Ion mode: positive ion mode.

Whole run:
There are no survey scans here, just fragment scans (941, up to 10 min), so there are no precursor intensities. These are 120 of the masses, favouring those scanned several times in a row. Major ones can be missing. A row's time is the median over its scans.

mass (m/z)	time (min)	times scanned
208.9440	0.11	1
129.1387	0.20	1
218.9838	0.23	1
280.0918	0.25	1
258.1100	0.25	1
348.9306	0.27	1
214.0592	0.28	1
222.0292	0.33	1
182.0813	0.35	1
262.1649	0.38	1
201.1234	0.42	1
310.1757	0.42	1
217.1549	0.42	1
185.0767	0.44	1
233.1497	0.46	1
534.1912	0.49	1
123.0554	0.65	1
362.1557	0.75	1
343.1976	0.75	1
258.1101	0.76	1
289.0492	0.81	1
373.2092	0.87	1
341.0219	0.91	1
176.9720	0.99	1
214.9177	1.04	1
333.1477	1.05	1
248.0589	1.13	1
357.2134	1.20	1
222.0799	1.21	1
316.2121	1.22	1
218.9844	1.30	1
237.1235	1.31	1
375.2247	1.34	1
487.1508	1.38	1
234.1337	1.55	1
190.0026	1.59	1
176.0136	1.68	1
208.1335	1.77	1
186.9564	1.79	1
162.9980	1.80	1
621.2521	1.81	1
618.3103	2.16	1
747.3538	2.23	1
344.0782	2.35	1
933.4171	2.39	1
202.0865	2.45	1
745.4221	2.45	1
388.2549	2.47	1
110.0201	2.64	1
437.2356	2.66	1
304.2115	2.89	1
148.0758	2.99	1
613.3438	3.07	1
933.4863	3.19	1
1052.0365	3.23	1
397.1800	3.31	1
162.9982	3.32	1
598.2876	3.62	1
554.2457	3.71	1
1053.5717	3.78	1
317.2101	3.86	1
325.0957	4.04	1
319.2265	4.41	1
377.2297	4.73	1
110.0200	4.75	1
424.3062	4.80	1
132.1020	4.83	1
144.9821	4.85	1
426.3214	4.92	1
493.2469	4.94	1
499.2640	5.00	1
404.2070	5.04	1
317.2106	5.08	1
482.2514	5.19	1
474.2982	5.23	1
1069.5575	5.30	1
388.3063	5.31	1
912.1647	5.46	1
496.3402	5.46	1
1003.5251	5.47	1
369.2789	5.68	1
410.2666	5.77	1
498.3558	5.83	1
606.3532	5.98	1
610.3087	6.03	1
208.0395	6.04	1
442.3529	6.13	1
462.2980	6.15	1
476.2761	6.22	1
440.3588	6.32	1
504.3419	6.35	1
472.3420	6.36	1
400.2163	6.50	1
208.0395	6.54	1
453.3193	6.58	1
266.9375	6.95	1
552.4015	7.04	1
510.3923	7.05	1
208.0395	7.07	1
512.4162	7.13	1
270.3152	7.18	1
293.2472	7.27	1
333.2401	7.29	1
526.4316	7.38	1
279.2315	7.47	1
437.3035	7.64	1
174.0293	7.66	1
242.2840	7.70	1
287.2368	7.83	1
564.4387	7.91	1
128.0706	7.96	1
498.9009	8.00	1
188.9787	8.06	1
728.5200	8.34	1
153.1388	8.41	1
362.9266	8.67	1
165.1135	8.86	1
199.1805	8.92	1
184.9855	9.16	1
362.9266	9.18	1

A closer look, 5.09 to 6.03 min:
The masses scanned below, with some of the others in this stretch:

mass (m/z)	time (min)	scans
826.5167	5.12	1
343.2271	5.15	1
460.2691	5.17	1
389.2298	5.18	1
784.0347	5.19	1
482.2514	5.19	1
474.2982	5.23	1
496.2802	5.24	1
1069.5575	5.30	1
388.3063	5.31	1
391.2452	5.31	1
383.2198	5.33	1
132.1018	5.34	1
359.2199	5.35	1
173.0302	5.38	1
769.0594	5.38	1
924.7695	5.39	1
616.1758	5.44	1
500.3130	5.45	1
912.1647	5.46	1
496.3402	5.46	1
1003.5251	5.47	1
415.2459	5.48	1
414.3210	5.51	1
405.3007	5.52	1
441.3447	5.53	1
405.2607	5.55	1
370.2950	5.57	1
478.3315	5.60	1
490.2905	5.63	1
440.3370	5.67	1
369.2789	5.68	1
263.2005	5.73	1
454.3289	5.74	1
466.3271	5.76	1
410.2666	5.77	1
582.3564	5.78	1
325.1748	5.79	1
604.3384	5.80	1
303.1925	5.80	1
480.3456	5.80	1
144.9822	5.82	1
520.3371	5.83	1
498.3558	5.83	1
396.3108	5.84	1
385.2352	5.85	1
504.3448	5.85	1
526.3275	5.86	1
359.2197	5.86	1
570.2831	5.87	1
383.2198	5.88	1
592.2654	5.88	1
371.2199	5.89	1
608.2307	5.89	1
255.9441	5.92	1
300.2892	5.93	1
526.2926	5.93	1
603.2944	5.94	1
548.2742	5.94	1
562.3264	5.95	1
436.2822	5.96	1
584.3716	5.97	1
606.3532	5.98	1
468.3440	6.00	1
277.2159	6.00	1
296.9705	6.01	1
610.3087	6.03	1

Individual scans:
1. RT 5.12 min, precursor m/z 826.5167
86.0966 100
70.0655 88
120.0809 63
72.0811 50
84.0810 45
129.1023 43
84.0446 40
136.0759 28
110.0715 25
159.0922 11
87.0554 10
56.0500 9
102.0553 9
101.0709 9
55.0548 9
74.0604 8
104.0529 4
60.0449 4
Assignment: Low-mass fragments fit 159.0922 C10H11N2+, 136.0759 C8H10NO+, 129.1023 C6H13N2O+, 120.0809 C8H10N+, 110.0715 C5H8N3+, 102.0553 C4H8NO2+, 101.0709 C4H9N2O+, 87.0554 C3H7N2O+, 86.0966 C5H12N+, 84.0810 C5H10N+, 84.0446 C4H6NO+, 74.0604 C3H8NO+, 72.0811 C4H10N+, 70.0655 C4H8N+, 56.0500 C3H6N+, 55.0548 C4H7+. No confident formula. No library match.

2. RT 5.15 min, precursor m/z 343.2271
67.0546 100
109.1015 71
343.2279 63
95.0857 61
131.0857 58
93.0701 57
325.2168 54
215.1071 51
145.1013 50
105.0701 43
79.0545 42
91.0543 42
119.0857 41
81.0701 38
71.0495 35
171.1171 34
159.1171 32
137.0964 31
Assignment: The ion is C22H31O3+. Confidence 1.00.
Peaks: m/z 67.0546 C5H7+; m/z 71.0495 C4H7O+; m/z 79.0545 C6H7+; m/z 81.0701 C6H9+; m/z 91.0543 C7H7+; m/z 93.0701 C7H9+; m/z 95.0857 C7H11+; m/z 105.0701 C8H9+; m/z 109.1015 C8H13+; m/z 119.0857 C9H11+; m/z 131.0857 C10H11+; m/z 137.0964 C9H13O+; m/z 145.1013 C11H13+ loss of C11H18O3; m/z 159.1171 C12H15+ loss of C10H16O3; m/z 171.1171 C13H15+ loss of C9H16O3; m/z 215.1071 C14H15O2+ loss of C8H16O; m/z 325.2168 C22H29O2+ loss of H2O; m/z 343.2279 C22H31O3+ precursor

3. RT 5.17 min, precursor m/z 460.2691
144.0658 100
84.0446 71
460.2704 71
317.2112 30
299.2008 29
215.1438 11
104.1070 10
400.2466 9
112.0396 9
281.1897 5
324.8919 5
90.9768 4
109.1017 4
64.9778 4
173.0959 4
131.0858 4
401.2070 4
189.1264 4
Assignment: Ion formula probably C26H38NO6+. Confidence 0.84.
Peaks: m/z 84.0446 C4H6NO+; m/z 104.1070 C5H14NO+; m/z 109.1017 C8H13+; m/z 112.0396 C5H6NO2+; m/z 131.0858 C10H11+; m/z 144.0658 C6H10NO3+; m/z 173.0959 C12H13O+; m/z 215.1438 C15H19O+; m/z 281.1897 C20H25O+ loss of C6H13NO5; m/z 299.2008 C20H27O2+ loss of C6H11NO4; m/z 317.2112 C20H29O3+ loss of C6H9NO3; m/z 460.2704 C26H38NO6+ precursor

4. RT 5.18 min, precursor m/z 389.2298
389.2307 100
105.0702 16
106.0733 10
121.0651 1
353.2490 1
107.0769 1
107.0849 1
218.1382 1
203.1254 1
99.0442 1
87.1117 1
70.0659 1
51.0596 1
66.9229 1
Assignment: C21H34NaO5+; most likely C21H34O5 as [M+Na]+. No structure assigned. A better scan would help confirm this. Confidence 0.76.
Structure candidates for C21H34O5 [M+Na]+, most likely first: CC12CCC(O)CC1CCC1C2C(O)CC2(C)C1CCC2(O)C(=O)CO 31%; something else 69%
Peaks: m/z 99.0442 C5H7O2+; m/z 105.0702 C8H9+; m/z 107.0849 C8H11+; m/z 121.0651 C8H9O+; m/z 389.2307 C21H34NaO5+ precursor

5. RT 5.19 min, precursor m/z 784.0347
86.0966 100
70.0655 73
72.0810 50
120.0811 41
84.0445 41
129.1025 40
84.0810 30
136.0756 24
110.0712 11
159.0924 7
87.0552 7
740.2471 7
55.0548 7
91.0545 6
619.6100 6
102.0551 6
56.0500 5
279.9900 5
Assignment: Low-mass fragments fit 159.0924 C10H11N2+, 136.0756 C8H10NO+, 129.1025 C6H13N2O+, 120.0811 C8H10N+, 110.0712 C5H8N3+, 102.0551 C4H8NO2+, 91.0545 C7H7+, 87.0552 C3H7N2O+, 86.0966 C5H12N+, 84.0810 C5H10N+, 84.0445 C4H6NO+, 72.0810 C4H10N+, 70.0655 C4H8N+, 56.0500 C3H6N+, 55.0548 C4H7+. No confident formula. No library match.

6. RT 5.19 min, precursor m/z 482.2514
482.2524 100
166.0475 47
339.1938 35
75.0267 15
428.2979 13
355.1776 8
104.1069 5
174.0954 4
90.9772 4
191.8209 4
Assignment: Ion formula probably C26H37NNaO6+. This ion alone may not settle the call. Confidence 0.82.
Peaks: m/z 104.1069 C5H14NO+; m/z 166.0475 C6H9NNaO3+; m/z 339.1938 C20H28NaO3+ loss of C6H9NO3; m/z 355.1776 C21H25NO4+•; m/z 482.2524 C26H37NNaO6+ precursor

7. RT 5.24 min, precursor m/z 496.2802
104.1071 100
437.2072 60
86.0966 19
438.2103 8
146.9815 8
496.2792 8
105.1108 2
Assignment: Tentatively the lipid LPC O-16:4 (C24H44NO6P, [M+Na]+). Confidence 0.65.
Peaks: m/z 86.0966 C5H12N+; m/z 104.1071 C5H14NO+; m/z 146.9815 C2H5NaO4P+; m/z 437.2072 C21H35NaO6P+ loss of C3H9N; m/z 496.2792 C24H44NNaO6P+ precursor

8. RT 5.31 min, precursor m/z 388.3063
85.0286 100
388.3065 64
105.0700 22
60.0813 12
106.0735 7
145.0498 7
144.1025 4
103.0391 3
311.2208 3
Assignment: Level 3: CAR 14:0;O | C21H41NO5 | [M+H]+.
Peaks: m/z 60.0813 C3H10N+; m/z 85.0286 C4H5O2+; m/z 105.0700 C8H9+; m/z 145.0498 C6H9O4+; m/z 388.3065 C21H42NO5+ precursor

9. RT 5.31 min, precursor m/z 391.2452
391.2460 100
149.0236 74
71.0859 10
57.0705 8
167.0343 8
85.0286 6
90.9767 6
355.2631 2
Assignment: C21H36NaO5+; most likely C21H36O5 as [M+Na]+. No structure assigned. A better scan would help confirm this. Confidence 0.74.
Peaks: m/z 57.0705 C4H9+; m/z 71.0859 C5H11+; m/z 85.0286 C4H5O2+; m/z 149.0236 C8H5O3+; m/z 167.0343 C8H7O4+; m/z 391.2460 C21H36NaO5+ precursor

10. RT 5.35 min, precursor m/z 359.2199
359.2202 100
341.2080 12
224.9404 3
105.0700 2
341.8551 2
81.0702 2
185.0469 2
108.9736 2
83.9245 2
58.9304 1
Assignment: The ion is C20H32NaO4+. Confidence 0.95.
Peaks: m/z 81.0702 C6H9+; m/z 105.0700 C8H9+; m/z 341.2080 C20H30NaO3+ loss of H2O; m/z 359.2202 C20H32NaO4+ precursor

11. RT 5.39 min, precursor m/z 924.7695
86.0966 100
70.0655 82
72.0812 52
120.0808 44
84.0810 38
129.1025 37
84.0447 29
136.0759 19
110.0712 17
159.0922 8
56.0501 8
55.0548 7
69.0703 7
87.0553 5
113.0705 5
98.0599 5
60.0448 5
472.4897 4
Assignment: Low-mass fragments fit 159.0922 C10H11N2+, 136.0759 C8H10NO+, 129.1025 C6H13N2O+, 120.0808 C8H10N+, 113.0705 C5H9N2O+, 110.0712 C5H8N3+, 87.0553 C3H7N2O+, 86.0966 C5H12N+, 84.0810 C5H10N+, 84.0447 C4H6NO+, 72.0812 C4H10N+, 70.0655 C4H8N+, 69.0703 C5H9+, 56.0501 C3H6N+, 55.0548 C4H7+. No confident formula. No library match.

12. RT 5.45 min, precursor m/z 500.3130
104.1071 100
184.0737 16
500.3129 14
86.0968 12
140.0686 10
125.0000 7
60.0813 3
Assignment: The ion is C26H47NO6P+. Confidence 0.97. Likely class: Glycerophospholipids.
Peaks: m/z 86.0968 C5H12N+; m/z 104.1071 C5H14NO+; m/z 125.0000 C2H6O4P+; m/z 184.0737 C5H15NO4P+; m/z 500.3129 C26H47NO6P+ precursor

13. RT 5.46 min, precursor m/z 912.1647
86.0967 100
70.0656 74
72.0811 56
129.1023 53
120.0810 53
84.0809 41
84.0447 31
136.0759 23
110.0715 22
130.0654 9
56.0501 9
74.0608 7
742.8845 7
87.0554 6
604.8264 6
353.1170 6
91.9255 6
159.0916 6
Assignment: Low-mass fragments fit 159.0916 C10H11N2+, 136.0759 C8H10NO+, 130.0654 C9H8N+, 129.1023 C6H13N2O+, 120.0810 C8H10N+, 110.0715 C5H8N3+, 87.0554 C3H7N2O+, 86.0967 C5H12N+, 84.0809 C5H10N+, 84.0447 C4H6NO+, 72.0811 C4H10N+, 70.0656 C4H8N+, 56.0501 C3H6N+. No confident formula. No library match.

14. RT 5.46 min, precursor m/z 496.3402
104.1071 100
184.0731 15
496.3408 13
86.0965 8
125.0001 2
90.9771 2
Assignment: The ion is C24H51NO7P+. Confidence 1.00. Likely class: Glycerophospholipids.
Peaks: m/z 86.0965 C5H12N+; m/z 104.1071 C5H14NO+; m/z 184.0731 C5H15NO4P+; m/z 496.3408 C24H51NO7P+ precursor

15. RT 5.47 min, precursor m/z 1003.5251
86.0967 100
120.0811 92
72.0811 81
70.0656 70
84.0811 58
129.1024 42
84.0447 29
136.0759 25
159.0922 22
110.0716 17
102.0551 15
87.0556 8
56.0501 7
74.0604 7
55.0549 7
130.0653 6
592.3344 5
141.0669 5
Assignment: Low-mass fragments fit 159.0922 C10H11N2+, 136.0759 C8H10NO+, 130.0653 C9H8N+, 129.1024 C6H13N2O+, 120.0811 C8H10N+, 110.0716 C5H8N3+, 102.0551 C4H8NO2+, 87.0556 C3H7N2O+, 86.0967 C5H12N+, 84.0811 C5H10N+, 84.0447 C4H6NO+, 74.0604 C3H8NO+, 72.0811 C4H10N+, 70.0656 C4H8N+, 56.0501 C3H6N+, 55.0549 C4H7+. No confident formula. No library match.

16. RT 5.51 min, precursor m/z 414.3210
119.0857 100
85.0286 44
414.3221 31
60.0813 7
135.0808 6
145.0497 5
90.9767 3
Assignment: CAR 16:1;O, C23H43NO5, [M+H]+; acylcarnitine by its class-specific fragments.
Peaks: m/z 60.0813 C3H10N+; m/z 85.0286 C4H5O2+; m/z 119.0857 C9H11+; m/z 135.0808 C9H11O+; m/z 145.0497 C6H9O4+; m/z 414.3221 C23H44NO5+ precursor

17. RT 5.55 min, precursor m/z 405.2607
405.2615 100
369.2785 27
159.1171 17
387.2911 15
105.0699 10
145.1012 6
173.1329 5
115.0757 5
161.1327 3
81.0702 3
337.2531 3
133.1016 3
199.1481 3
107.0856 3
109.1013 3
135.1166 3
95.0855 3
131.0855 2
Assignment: Low-mass fragments fit 173.1329 C13H17+, 161.1327 C12H17+, 159.1171 C12H15+, 145.1012 C11H13+, 135.1166 C10H15+, 133.1016 C10H13+, 131.0855 C10H11+, 115.0757 C6H11O2+, 109.1013 C8H13+, 107.0856 C8H11+, 105.0699 C8H9+, 95.0855 C7H11+, 81.0702 C6H9+. No confident formula. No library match.

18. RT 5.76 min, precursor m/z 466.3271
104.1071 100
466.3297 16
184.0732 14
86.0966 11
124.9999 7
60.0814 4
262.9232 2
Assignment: Tentatively the lipid LPC O-15:1 (C23H48NO6P, [M+H]+). Confidence 0.67.
Peaks: m/z 86.0966 C5H12N+; m/z 104.1071 C5H14NO+; m/z 124.9999 C2H6O4P+; m/z 184.0732 C5H15NO4P+; m/z 466.3297 C23H49NO6P+ precursor

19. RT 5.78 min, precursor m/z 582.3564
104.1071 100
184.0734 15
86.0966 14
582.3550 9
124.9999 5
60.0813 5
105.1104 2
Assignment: Tentatively the lipid LPC 23:6 (C31H53NO7P, [M]+). Confidence 0.62.
Peaks: m/z 60.0813 C3H10N+; m/z 86.0966 C5H12N+; m/z 104.1071 C5H14NO+; m/z 124.9999 C2H6O4P+; m/z 184.0734 C5H15NO4P+; m/z 582.3550 C31H53NO7P+ precursor

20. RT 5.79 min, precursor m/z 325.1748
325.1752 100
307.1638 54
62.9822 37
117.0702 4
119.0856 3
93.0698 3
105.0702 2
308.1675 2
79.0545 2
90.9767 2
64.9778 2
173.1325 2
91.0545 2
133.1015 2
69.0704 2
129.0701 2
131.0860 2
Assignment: Mass differences fit H2O to 307.1638. Low-mass fragments fit 119.0856 C9H11+, 117.0702 C9H9+. No confident formula. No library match.

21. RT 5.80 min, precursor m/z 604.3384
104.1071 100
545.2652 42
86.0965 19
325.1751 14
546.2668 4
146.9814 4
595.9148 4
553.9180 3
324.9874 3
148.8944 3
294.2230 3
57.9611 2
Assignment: Mass differences fit C3H9N to 545.2652. Low-mass fragments fit 104.1071 C5H14NO+, 86.0965 C5H12N+. Tentative formulas, best first: C35H46N3O6+, score 0.28. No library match.

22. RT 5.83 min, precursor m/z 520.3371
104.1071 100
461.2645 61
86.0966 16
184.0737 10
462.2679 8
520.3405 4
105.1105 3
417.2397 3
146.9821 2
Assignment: C24H52NNaO7P+; most likely C24H52NO7P as [M+Na]+. No structure assigned. Confidence 0.98. Likely class: Glycerophospholipids.
Structure candidates for C24H52NO7P [M+Na]+, most likely first: 1-O-(1-hydroxyhexadecyl)-glycero-3-phosphocholine, CCCCCCCCCCCCCCCC(O)OCC(O)COP(=O)([O-])OCC[N+](C)(C)C 17%; CCCCCCCCCCCCCCCCOOCC(O)COP(=O)([O-])OCC[N+](C)(C)C 5%; something else 78%
Peaks: m/z 86.0966 C5H12N+; m/z 104.1071 C5H14NO+; m/z 461.2645 C21H43NaO7P+ loss of C3H9N; m/z 520.3405 C24H52NNaO7P+ precursor

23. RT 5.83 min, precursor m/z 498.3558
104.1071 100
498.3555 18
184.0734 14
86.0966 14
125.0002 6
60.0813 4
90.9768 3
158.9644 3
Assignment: Comes out with scan 22, and the two masses fit one molecule, C24H52NO7P, as [M+Na]+ there and [M+H]+ here. That would make the ion C24H53NO7P+.
Peaks: m/z 86.0966 C5H12N+; m/z 104.1071 C5H14NO+; m/z 125.0002 C2H6O4P+; m/z 184.0734 C5H15NO4P+; m/z 498.3555 C24H53NO7P+ precursor

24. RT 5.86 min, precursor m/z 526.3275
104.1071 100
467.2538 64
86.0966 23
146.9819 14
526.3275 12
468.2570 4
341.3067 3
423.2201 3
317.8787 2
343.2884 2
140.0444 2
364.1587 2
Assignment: Likely the lipid LPC O-18:3 (C26H50NO6P, [M+Na]+). This ion alone may not settle the call. Confidence 0.87.
Peaks: m/z 86.0966 C5H12N+; m/z 104.1071 C5H14NO+; m/z 146.9819 C2H5NaO4P+; m/z 467.2538 C23H41NaO6P+ loss of C3H9N; m/z 526.3275 C26H50NNaO6P+ precursor

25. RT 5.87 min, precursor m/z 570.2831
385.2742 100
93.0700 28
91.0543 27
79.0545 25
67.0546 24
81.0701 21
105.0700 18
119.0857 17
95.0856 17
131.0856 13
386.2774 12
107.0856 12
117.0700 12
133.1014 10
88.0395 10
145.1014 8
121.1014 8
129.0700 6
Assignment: Tentative: LPS 22:6 (C28H44NO9P, [M+H]+).
Peaks: m/z 91.0543 C7H7+; m/z 93.0700 C7H9+; m/z 95.0856 C7H11+; m/z 105.0700 C8H9+; m/z 107.0856 C8H11+; m/z 117.0700 C9H9+; m/z 119.0857 C9H11+; m/z 121.1014 C9H13+; m/z 129.0700 C10H9+; m/z 131.0856 C10H11+; m/z 133.1014 C10H13+; m/z 145.1014 C11H13+; m/z 385.2742 C25H37O3+ loss of C3H8NO6P

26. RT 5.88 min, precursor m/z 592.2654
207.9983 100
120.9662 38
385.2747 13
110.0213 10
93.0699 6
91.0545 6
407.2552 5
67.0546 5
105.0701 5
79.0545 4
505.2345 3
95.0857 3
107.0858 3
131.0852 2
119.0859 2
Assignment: Appears at about the same time as scan 25, and together they fit one molecule, C28H44NO9P, as [M+H]+ there and [M+Na]+ here. Tentatively the lipid LPS 22:6 (C28H44NO9P, [M+Na]+). Confidence 0.52.
Peaks: m/z 67.0546 C5H7+; m/z 91.0545 C7H7+; m/z 93.0699 C7H9+; m/z 105.0701 C8H9+; m/z 110.0213 C3H5NNaO2+; m/z 207.9983 C3H8NNaO6P+; m/z 385.2747 C25H37O3+

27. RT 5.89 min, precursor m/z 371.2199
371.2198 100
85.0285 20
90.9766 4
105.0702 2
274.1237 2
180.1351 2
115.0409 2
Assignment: C21H32NaO4+; most likely C21H32O4 as [M+Na]+. No structure assigned. Confidence 0.79.
Structure candidates for C21H32O4 [M+Na]+, most likely first: Alfadolone, CC12CC(=O)C3C(CCC4CC(O)CCC43C)C1CCC2C(=O)CO 50%; CC(=O)C1(O)CCC2C3CCC4CC(O)CCC4(C)C3C(=O)CC21C 16%; CC(=O)C1(O)CCC2C3CC(O)C4CC(=O)CCC4(C)C3CCC21C 6%; something else 28%
Peaks: m/z 85.0285 C4H5O2+; m/z 105.0702 C8H9+; m/z 371.2198 C21H32NaO4+ precursor

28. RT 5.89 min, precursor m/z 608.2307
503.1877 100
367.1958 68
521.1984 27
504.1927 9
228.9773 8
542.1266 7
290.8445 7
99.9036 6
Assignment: Tentative formulas, best first: C22H43NO16P+, score 0.09. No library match.

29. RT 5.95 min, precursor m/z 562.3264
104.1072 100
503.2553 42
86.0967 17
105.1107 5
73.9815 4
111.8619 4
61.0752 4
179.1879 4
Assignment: Tentatively the lipid LPC 18:0 (C26H54NO7P, [M+K]+). Confidence 0.56.
Peaks: m/z 86.0967 C5H12N+; m/z 104.1072 C5H14NO+; m/z 503.2553 C23H45KO7P+ loss of C3H9N

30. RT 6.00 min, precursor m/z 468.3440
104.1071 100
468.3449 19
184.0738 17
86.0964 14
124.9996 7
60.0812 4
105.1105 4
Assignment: Likely the lipid LPC O-15:0 (C23H50NO6P, [M+H]+). Confidence 0.83.
Peaks: m/z 60.0812 C3H10N+; m/z 86.0964 C5H12N+; m/z 104.1071 C5H14NO+; m/z 124.9996 C2H6O4P+; m/z 184.0738 C5H15NO4P+; m/z 468.3449 C23H51NO6P+ precursor

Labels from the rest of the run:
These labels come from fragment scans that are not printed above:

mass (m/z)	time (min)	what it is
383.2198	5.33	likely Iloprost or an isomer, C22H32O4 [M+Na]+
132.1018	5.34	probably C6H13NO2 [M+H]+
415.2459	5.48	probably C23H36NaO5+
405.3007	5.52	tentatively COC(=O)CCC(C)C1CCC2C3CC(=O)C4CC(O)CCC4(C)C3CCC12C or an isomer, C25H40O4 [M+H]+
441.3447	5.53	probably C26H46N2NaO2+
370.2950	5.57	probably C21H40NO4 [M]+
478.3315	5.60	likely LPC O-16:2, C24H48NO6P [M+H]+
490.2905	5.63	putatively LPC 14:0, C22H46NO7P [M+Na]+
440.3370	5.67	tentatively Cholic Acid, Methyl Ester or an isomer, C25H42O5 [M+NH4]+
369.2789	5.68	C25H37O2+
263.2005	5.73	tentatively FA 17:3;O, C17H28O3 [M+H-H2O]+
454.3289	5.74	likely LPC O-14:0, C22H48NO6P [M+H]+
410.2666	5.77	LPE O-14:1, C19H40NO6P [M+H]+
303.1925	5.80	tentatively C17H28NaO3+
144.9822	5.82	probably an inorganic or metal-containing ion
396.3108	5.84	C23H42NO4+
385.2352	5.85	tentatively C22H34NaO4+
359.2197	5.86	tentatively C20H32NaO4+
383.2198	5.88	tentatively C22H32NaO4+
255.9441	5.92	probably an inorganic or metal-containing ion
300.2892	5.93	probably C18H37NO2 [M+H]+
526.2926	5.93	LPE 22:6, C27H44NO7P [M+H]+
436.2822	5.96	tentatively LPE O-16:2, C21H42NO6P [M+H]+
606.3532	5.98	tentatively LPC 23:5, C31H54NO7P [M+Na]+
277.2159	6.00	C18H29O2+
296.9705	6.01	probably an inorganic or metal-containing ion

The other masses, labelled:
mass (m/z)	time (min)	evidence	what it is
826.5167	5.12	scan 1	unknown
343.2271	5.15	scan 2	C22H31O3+
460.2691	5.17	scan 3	tentatively C26H38NO6+
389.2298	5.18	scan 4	probably C21H34O5 [M+Na]+
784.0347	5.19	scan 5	unknown
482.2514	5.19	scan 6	tentatively C26H37NNaO6+
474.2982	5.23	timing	probably [M+H]+ of the molecule that gives 496.2802 (tentatively LPC O-16:4)
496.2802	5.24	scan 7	tentatively LPC O-16:4, C24H44NO6P [M+Na]+
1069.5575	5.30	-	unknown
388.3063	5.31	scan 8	CAR 14:0;O, C21H41NO5 [M+H]+
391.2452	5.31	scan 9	probably C21H36O5 [M+Na]+
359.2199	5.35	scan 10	C20H32NaO4+
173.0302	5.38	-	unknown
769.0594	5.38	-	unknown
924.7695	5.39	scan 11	unknown
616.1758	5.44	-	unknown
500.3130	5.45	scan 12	C26H47NO6P+
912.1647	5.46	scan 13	unknown
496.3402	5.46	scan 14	C24H51NO7P+
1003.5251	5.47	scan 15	unknown
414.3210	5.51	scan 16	CAR 16:1;O, C23H43NO5 [M+H]+
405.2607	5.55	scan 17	unknown
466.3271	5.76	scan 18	tentatively LPC O-15:1, C23H48NO6P [M+H]+
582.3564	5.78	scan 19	tentatively LPC 23:6, C31H53NO7P [M]+
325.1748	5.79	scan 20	unknown
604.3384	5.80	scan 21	unknown
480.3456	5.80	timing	probably [M+H-H2O]+ of the molecule that gives 498.3558 (C24H52NO7P)
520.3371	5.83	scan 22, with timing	probably [M+Na]+ of the molecule that gives 498.3558 (C24H52NO7P)
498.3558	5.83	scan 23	probably C24H52NO7P [M+H]+
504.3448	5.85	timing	probably [M+H]+ of the molecule that gives 526.3275 (likely LPC O-18:3)
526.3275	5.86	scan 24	likely LPC O-18:3, C26H50NO6P [M+Na]+
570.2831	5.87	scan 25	tentatively LPS 22:6 or an isomer, C28H44NO9P [M+H]+
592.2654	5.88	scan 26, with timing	probably [M+Na]+ of the molecule that gives 570.2831 (tentatively LPS 22:6 or an isomer)
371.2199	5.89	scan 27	probably C21H32O4 [M+Na]+
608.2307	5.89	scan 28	unknown
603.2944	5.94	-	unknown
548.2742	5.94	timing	probably [M+Na]+ of the molecule that gives 526.2926 (LPE 22:6)
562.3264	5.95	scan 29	tentatively LPC 18:0, C26H54NO7P [M+K]+
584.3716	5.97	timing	probably [M+H]+ of the molecule that gives 606.3532 (tentatively LPC 23:5)
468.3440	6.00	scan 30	likely LPC O-15:0, C23H50NO6P [M+H]+
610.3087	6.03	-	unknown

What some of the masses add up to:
- At 5.24 min, 2 masses probably come from one molecule, tentatively LPC O-16:4 (C24H44NO6P): 496.2802 [M+Na]+ and 474.2982 [M+H]+.
- At 5.83 min, 3 masses probably come from one molecule, C24H52NO7P: 498.3558 [M+H]+, 520.3371 [M+Na]+ and 480.3456 [M+H-H2O]+.
- At 5.86 min, 2 masses probably come from one molecule, likely LPC O-18:3 (C26H50NO6P): 526.3275 [M+Na]+ and 504.3448 [M+H]+.
- At 5.87 min, 2 masses probably come from one molecule, tentatively LPS 22:6 or an isomer (C28H44NO9P): 570.2831 [M+H]+ and 592.2654 [M+Na]+.
- At 5.93 min, 2 masses probably come from one molecule, LPE 22:6 (C27H44NO7P): 526.2926 [M+H]+ and 548.2742 [M+Na]+.
- At 5.98 min, 2 masses probably come from one molecule, tentatively LPC 23:5 (C31H54NO7P): 606.3532 [M+Na]+ and 584.3716 [M+H]+.